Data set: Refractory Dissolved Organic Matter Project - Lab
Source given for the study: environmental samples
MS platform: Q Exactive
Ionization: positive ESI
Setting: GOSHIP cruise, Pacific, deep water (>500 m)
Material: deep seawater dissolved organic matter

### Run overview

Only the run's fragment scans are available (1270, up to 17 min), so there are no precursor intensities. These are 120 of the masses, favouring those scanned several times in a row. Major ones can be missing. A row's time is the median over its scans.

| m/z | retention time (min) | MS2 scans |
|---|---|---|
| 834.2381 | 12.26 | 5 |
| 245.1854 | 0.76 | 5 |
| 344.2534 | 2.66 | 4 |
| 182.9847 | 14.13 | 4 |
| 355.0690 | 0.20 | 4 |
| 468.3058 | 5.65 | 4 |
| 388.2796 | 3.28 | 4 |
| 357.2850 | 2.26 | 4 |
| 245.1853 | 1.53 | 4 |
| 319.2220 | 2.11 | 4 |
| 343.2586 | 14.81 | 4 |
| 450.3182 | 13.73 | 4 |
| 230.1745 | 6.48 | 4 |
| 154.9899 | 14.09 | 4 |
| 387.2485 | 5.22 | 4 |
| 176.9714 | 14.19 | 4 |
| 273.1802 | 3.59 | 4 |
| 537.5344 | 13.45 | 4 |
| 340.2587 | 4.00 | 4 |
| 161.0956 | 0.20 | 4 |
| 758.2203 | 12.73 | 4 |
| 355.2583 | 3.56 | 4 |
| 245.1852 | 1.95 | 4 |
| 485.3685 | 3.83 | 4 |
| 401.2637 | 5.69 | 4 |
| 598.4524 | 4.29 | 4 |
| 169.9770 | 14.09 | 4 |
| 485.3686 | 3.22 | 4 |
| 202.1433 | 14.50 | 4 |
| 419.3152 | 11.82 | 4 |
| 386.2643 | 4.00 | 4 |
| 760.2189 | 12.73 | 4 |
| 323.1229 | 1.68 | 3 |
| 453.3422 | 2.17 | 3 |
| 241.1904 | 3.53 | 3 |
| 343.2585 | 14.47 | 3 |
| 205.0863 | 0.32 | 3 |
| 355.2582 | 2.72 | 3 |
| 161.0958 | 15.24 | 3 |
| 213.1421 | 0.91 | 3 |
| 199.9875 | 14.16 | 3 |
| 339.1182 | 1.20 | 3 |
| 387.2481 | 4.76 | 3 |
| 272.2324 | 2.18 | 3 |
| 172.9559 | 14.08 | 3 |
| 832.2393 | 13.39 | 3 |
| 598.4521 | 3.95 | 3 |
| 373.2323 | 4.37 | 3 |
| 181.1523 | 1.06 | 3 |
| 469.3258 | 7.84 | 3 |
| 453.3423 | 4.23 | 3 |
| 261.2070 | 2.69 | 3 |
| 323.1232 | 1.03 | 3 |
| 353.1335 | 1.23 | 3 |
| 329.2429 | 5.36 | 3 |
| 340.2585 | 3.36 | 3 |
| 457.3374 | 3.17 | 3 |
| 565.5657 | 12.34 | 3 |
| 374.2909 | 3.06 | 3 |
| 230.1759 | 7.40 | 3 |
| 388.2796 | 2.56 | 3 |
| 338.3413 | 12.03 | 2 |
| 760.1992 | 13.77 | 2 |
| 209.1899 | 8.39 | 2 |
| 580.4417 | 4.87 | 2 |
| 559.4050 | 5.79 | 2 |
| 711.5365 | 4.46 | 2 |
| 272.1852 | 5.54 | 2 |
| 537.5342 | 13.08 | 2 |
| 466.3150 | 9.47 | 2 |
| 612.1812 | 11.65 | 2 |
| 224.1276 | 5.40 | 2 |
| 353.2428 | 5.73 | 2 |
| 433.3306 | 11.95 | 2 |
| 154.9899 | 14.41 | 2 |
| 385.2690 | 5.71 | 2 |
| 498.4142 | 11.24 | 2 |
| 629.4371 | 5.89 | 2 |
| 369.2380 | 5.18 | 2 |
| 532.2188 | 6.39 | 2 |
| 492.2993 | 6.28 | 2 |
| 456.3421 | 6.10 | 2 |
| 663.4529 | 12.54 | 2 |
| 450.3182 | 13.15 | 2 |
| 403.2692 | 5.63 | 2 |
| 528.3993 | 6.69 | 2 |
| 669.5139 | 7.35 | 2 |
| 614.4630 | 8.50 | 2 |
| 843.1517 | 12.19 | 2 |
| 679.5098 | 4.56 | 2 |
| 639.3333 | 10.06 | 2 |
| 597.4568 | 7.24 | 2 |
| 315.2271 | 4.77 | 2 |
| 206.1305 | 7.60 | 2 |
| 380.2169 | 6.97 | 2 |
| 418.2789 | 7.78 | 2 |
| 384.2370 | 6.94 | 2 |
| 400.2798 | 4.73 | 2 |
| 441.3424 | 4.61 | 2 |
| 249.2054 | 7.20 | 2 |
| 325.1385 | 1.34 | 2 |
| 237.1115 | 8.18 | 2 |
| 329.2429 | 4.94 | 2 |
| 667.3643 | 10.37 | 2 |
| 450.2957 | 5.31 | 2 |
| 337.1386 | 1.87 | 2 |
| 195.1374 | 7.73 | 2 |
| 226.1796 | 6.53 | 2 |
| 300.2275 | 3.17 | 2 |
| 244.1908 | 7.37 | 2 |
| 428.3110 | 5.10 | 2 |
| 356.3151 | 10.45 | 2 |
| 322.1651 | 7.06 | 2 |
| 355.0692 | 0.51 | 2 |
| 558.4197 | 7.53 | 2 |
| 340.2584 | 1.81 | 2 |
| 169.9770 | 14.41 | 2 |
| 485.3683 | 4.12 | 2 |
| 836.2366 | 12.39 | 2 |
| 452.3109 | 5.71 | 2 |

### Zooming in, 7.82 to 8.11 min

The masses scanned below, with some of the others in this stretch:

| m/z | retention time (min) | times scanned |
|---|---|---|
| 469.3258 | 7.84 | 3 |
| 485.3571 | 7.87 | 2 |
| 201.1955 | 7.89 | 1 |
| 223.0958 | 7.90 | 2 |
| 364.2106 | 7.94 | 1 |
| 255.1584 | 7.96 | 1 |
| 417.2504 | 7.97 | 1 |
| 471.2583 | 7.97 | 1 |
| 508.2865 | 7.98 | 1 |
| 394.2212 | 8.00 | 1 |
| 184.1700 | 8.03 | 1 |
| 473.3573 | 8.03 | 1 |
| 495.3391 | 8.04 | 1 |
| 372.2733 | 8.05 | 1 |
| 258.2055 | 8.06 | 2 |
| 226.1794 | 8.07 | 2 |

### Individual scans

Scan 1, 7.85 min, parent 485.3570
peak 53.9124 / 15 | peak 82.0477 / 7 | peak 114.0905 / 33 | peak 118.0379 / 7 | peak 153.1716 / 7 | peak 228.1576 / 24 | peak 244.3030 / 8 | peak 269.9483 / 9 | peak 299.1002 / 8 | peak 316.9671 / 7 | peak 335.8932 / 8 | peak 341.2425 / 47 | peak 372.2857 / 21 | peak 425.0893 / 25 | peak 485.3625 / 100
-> Tentative composition C26H49N2O6+. A better scan would help confirm this.
Peak assignments:
  341.2425: C18H33N2O4+
  228.1576: C12H22NO3+
  114.0905: C6H12NO+

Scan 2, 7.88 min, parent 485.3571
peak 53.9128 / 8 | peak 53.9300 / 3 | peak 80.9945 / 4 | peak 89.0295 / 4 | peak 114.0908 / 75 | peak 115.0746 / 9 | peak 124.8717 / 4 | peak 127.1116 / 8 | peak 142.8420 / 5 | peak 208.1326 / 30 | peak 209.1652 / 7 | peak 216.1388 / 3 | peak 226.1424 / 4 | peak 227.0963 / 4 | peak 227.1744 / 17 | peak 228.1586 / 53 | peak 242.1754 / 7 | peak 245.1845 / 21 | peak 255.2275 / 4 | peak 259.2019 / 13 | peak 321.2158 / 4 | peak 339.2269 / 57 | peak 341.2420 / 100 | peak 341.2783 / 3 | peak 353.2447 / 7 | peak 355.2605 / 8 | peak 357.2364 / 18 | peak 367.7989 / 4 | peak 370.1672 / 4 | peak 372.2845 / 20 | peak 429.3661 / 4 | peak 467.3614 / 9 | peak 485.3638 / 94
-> Formula candidates: C26H49N2O6+ 0.57. If C26H49N2O6+: assigned product ions: 429.3661 C24H49N2O4+, 357.2364 C18H33N2O5+, 355.2605 C24H35O2+, 353.2447 C24H33O2+, 341.2420 C18H33N2O4+, 339.2269 C18H31N2O4+, 245.1845 C12H25N2O3+, 228.1586 C12H22NO3+, 227.1744 C12H23N2O2+, 226.1424 C12H20NO3+, 208.1326 C12H18NO2+, 127.1116 C8H15O+, 115.0746 C6H11O2+, 114.0908 C6H12NO+.

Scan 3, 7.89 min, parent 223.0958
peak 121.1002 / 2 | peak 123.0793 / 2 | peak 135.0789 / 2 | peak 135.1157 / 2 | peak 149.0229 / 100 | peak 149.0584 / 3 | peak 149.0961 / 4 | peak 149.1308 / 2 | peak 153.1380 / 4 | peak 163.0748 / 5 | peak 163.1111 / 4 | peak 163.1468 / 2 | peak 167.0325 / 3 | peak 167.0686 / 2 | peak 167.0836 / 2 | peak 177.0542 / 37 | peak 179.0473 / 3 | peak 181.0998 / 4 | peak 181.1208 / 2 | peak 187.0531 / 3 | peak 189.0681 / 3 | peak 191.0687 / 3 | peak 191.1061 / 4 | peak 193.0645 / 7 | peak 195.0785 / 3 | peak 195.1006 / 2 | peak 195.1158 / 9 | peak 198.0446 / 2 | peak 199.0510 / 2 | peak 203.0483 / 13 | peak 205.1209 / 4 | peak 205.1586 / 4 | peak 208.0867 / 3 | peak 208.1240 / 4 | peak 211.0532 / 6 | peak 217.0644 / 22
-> Tentatively Diethyl phthalate, CCOC(=O)c1ccccc1C(=O)OCC (C12H14O4, [M+H]+).
Peak assignments:
  177.0542: C10H9O3+ loss of C2H6O
  163.0748: C10H11O2+ loss of C2H4O2
  149.0961: C10H13O+ loss of C2H2O3
  149.0229: C8H5O3+ loss of C4H10O
Ranked candidates for C12H14O4 [M+H]+:
  Diethyl phthalate, CCOC(=O)c1ccccc1C(=O)OCC, p=64%
  other, p=36%

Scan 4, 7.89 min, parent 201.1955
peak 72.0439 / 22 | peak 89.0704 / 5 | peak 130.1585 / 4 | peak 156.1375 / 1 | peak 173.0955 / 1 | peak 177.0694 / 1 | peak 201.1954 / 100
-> Likely formula C11H24N2O ([M+H]+, ion C11H25N2O+).
Peak assignments:
  201.1954: C11H25N2O+ precursor
  130.1585: C8H20N+ loss of C3H5NO
  89.0704: C3H9N2O+
  72.0439: C3H6NO+

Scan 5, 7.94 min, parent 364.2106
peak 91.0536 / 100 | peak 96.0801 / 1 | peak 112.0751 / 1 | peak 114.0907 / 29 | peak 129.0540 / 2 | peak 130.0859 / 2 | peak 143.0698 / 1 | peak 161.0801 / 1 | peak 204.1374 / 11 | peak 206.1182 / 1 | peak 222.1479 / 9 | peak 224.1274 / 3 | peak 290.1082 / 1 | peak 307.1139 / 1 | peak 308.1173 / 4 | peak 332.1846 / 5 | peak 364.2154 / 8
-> Tentative composition C20H30NO5+.
Peak assignments:
  332.1846: C19H26NO4+ loss of CH4O
  222.1479: C13H20NO2+
  204.1374: C13H18NO+
  114.0907: C6H12NO+
  91.0536: C7H7+

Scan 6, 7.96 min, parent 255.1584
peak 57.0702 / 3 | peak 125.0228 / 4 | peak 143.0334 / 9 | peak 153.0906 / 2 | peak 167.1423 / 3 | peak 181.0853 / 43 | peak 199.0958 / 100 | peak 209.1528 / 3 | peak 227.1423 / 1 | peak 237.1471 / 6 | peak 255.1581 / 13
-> Ion formula C14H23O4+; adduct and structure open.
Peak assignments:
  255.1581: C14H23O4+ precursor
  237.1471: C14H21O3+ loss of H2O
  199.0958: C10H15O4+ loss of C4H8
  181.0853: C10H13O3+ loss of C4H10O
  143.0334: C6H7O4+

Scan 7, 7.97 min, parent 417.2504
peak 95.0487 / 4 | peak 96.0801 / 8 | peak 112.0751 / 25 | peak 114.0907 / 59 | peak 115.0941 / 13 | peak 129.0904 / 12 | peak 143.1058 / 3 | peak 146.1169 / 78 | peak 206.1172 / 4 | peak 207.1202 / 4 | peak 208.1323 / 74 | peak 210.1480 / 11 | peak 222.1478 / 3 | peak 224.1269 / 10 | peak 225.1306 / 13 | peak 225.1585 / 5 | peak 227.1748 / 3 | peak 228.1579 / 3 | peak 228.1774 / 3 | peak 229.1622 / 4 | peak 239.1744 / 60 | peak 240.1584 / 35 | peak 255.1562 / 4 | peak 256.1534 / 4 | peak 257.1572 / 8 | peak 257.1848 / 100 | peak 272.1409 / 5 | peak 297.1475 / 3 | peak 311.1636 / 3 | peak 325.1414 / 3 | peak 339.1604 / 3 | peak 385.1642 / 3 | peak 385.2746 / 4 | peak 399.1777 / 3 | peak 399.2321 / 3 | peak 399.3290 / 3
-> Small ions: 146.1169 C7H16NO2+, 129.0904 C7H13O2+, 114.0907 C6H12NO+, 112.0751 C6H10NO+, 96.0801 C6H10N+.

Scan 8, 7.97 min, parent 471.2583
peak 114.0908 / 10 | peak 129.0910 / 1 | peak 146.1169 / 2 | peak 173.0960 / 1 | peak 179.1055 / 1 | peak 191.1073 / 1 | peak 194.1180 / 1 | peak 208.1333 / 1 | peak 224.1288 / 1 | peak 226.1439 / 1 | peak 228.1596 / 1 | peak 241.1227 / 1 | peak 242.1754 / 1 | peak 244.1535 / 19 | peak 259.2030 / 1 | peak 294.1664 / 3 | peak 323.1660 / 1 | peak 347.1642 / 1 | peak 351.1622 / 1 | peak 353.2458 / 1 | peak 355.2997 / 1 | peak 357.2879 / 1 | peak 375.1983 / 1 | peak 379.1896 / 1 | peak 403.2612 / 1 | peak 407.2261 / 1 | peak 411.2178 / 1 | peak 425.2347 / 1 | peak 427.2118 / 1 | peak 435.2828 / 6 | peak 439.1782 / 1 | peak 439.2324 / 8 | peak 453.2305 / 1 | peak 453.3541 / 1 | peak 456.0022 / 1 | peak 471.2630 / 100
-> Losses from the precursor: CH4O to 439.2324. Small ions: 146.1169 C7H16NO2+, 129.0910 C7H13O2+, 114.0908 C6H12NO+.

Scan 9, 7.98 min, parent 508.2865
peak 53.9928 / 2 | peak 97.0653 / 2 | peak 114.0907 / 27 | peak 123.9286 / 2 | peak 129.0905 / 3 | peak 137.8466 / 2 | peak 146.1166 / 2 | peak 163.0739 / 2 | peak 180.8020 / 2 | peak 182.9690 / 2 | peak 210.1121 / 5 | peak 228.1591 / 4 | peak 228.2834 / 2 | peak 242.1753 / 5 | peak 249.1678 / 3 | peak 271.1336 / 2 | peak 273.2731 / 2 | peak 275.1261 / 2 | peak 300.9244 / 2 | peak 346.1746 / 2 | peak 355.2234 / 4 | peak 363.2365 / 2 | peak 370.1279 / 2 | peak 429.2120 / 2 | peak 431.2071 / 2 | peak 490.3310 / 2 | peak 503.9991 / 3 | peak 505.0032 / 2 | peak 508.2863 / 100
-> Small ions: 129.0905 C7H13O2+, 114.0907 C6H12NO+.

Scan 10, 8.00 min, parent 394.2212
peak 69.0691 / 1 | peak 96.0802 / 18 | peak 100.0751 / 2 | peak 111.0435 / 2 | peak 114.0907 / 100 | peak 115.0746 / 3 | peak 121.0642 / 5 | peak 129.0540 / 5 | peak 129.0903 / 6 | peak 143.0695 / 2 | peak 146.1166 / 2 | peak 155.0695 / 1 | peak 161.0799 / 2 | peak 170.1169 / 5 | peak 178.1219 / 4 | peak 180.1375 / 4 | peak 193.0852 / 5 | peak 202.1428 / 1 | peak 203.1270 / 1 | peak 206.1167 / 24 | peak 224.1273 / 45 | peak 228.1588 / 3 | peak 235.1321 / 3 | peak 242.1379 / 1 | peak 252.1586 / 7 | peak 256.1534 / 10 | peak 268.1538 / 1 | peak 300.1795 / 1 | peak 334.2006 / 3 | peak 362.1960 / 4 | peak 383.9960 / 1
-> Likely formula C21H31NO6 ([M+H]+, ion C21H32NO6+).
Peak assignments:
  256.1534: C13H22NO4+
  252.1586: C14H22NO3+
  224.1273: C12H18NO3+
  206.1167: C12H16NO2+
  193.0852: C11H13O3+
  180.1375: C11H18NO+
  178.1219: C11H16NO+
  170.1169: C9H16NO2+
  129.0903: C7H13O2+
  129.0540: C6H9O3+
  121.0642: C8H9O+
  114.0907: C6H12NO+
  96.0802: C6H10N+

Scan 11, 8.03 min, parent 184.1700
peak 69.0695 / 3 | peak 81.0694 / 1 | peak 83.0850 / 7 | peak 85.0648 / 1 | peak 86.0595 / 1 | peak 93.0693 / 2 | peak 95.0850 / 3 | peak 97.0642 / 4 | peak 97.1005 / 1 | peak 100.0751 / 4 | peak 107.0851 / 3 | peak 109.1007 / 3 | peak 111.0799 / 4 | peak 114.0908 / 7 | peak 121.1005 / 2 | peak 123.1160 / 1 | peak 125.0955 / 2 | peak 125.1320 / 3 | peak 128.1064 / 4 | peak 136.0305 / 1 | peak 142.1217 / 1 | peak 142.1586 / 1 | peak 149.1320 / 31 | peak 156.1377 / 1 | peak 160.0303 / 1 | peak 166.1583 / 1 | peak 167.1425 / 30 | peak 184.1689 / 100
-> Ion formula C11H22NO+; adduct and structure open.
Peak assignments:
  184.1689: C11H22NO+ precursor
  167.1425: C11H19O+ loss of NH3
  149.1320: C11H17+ loss of H2O + NH3
  142.1586: C9H20N+ loss of C2H2O
  128.1064: C7H14NO+ loss of C4H8
  125.1320: C9H17+ loss of C2H5NO
  125.0955: C8H13O+ loss of C3H9N
  121.1005: C9H13+
  114.0908: C6H12NO+ loss of C5H10
  111.0799: C7H11O+ loss of C4H11N
  109.1007: C8H13+ loss of C3H9NO
  107.0851: C8H11+
  100.0751: C5H10NO+ loss of C6H12
  97.1005: C7H13+ loss of C4H9NO
  97.0642: C6H9O+ loss of C5H13N
  95.0850: C7H11+ loss of C4H11NO
  93.0693: C7H9+
  86.0595: C4H8NO+ loss of C7H14
  83.0850: C6H11+
  81.0694: C6H9+
  69.0695: C5H9+
Ranked candidates for C11H23NO2 [M+H-H2O]+:
  3-hydroxyundecanamide, CCCCCCCCC(O)CC(N)=O, p=5%
  other, p=95%

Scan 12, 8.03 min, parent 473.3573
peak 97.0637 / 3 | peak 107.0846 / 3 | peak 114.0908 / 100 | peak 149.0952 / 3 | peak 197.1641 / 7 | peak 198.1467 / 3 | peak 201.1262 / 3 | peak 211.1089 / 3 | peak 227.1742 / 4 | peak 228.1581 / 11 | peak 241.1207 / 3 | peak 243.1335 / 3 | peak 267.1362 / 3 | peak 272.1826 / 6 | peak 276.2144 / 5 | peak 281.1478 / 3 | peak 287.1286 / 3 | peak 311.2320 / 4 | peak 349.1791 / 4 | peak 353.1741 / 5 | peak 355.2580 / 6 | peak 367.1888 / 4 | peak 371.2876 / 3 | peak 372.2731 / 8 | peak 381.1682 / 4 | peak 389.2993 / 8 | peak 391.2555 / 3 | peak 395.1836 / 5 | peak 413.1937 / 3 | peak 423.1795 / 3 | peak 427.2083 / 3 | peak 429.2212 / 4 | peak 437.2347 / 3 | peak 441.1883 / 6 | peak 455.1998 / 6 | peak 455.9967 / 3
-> Tentative composition C25H49N2O6+.
Peak assignments:
  389.2993: C20H41N2O5+ loss of C5H8O
  372.2731: C20H38NO5+
  355.2580: C19H35N2O4+
  228.1581: C12H22NO3+
  227.1742: C12H23N2O2+
  197.1641: C11H21N2O+
  114.0908: C6H12NO+

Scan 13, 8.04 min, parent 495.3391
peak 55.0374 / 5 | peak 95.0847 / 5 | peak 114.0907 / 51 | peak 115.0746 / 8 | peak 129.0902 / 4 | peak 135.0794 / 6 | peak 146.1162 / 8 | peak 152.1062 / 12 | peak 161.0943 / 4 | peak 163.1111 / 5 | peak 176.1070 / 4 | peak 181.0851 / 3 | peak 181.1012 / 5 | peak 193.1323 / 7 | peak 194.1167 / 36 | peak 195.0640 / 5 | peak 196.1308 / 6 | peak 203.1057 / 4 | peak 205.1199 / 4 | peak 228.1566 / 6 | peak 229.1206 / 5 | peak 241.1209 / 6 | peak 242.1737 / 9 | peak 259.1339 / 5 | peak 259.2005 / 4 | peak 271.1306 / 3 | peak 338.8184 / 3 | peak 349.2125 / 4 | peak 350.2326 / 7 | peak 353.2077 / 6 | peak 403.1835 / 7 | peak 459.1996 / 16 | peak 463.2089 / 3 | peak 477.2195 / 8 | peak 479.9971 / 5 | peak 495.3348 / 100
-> Small ions: 163.1111 C11H15O+, 152.1062 C9H14NO+, 129.0902 C7H13O2+, 114.0907 C6H12NO+, 95.0847 C7H11+.

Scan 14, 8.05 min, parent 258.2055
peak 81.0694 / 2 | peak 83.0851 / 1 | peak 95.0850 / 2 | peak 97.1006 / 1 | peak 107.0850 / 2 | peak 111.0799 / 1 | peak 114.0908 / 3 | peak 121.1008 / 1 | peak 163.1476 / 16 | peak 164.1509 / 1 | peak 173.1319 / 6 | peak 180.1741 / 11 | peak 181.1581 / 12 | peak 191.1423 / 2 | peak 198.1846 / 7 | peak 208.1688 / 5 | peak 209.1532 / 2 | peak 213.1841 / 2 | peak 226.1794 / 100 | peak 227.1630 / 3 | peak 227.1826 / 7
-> Likely formula C14H27NO3 ([M+H]+, ion C14H28NO3+). Likely class: Fatty Acyls.
Peak assignments:
  226.1794: C13H24NO2+ loss of CH4O
  208.1688: C13H22NO+
  198.1846: C12H24NO+ loss of C2H4O2
  181.1581: C12H21O+ loss of C2H7NO2
  180.1741: C12H22N+ loss of C2H6O3
  173.1319: C13H17+
  163.1476: C12H19+
Ranked candidates for C14H27NO3 [M+H]+:
  COC(=O)CCCCCCCCCCCC(N)=O (in silico), p=9%
  14-amino-14-oxotetradecanoic acid, NC(=O)CCCCCCCCCCCCC(=O)O (in silico), p=3%
  other, p=88%

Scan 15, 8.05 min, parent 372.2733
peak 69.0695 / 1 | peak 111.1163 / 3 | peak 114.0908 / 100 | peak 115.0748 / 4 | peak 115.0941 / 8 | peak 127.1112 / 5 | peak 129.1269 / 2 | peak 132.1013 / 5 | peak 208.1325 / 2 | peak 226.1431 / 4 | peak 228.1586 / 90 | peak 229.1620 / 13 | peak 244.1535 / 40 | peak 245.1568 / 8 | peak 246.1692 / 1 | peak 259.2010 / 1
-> Ion formula C20H38NO5+; adduct and structure open. Likely class: Fatty Acyls.
Peak assignments:
  244.1535: C12H22NO4+
  228.1586: C12H22NO3+
  132.1013: C6H14NO2+
  127.1112: C8H15O+
  115.0748: C6H11O2+
  114.0908: C6H12NO+

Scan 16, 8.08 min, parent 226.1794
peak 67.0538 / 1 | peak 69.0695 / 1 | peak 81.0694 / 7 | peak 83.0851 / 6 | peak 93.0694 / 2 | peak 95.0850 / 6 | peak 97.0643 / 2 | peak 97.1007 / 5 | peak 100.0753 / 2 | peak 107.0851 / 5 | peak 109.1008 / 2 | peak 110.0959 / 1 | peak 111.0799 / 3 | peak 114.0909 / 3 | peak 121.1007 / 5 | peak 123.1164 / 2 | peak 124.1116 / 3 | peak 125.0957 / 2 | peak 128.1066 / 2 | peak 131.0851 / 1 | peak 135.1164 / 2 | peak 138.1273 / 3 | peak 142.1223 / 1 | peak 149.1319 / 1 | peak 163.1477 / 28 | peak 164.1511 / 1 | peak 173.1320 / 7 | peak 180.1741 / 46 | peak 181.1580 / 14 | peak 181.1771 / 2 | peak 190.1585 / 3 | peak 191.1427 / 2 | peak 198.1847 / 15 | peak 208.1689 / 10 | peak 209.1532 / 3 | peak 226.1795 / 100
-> Ion formula C13H24NO2+; adduct and structure open.
Peak assignments:
  226.1795: C13H24NO2+ precursor
  209.1532: C13H21O2+ loss of NH3
  208.1689: C13H22NO+ loss of H2O
  198.1847: C12H24NO+ loss of CO
  191.1427: C13H19O+ loss of H2O + NH3
  190.1585: C13H20N+ loss of 2 H2O
  181.1580: C12H21O+ loss of CH3NO
  180.1741: C12H22N+ loss of CH2O2
  173.1320: C13H17+ loss of 2 H2O + NH3
  163.1477: C12H19+ loss of CH5NO2
  138.1273: C9H16N+ loss of C4H8O2
  128.1066: C7H14NO+ loss of C6H10O
  124.1116: C8H14N+
  121.1007: C9H13+
  114.0909: C6H12NO+
  111.0799: C7H11O+
  109.1008: C8H13+
  107.0851: C8H11+
  100.0753: C5H10NO+
  97.1007: C7H13+
  97.0643: C6H9O+
  95.0850: C7H11+
  93.0694: C7H9+
  83.0851: C6H11+
  81.0694: C6H9+

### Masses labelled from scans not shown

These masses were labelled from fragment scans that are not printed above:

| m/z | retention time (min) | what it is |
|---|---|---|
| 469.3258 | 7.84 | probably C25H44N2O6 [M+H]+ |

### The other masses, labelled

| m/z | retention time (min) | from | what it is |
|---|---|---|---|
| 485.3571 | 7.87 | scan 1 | tentatively C26H49N2O6+ |
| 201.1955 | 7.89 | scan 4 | probably C11H24N2O [M+H]+ |
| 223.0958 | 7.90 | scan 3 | tentatively Diethyl phthalate, C12H14O4 [M+H]+, usually a lab contaminant |
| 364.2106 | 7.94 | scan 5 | tentatively C20H30NO5+ |
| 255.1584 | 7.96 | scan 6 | C14H23O4+ |
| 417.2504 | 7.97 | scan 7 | unknown |
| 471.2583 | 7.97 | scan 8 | unknown |
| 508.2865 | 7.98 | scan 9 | unknown |
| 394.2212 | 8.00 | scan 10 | probably C21H31NO6 [M+H]+ |
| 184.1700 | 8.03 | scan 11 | C11H22NO+ |
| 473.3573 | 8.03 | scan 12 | tentatively C25H49N2O6+ |
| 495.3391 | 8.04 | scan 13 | unknown |
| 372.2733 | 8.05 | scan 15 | C20H38NO5+ |
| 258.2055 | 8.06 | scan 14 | probably C14H27NO3 [M+H]+ |
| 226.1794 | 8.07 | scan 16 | C13H24NO2+ |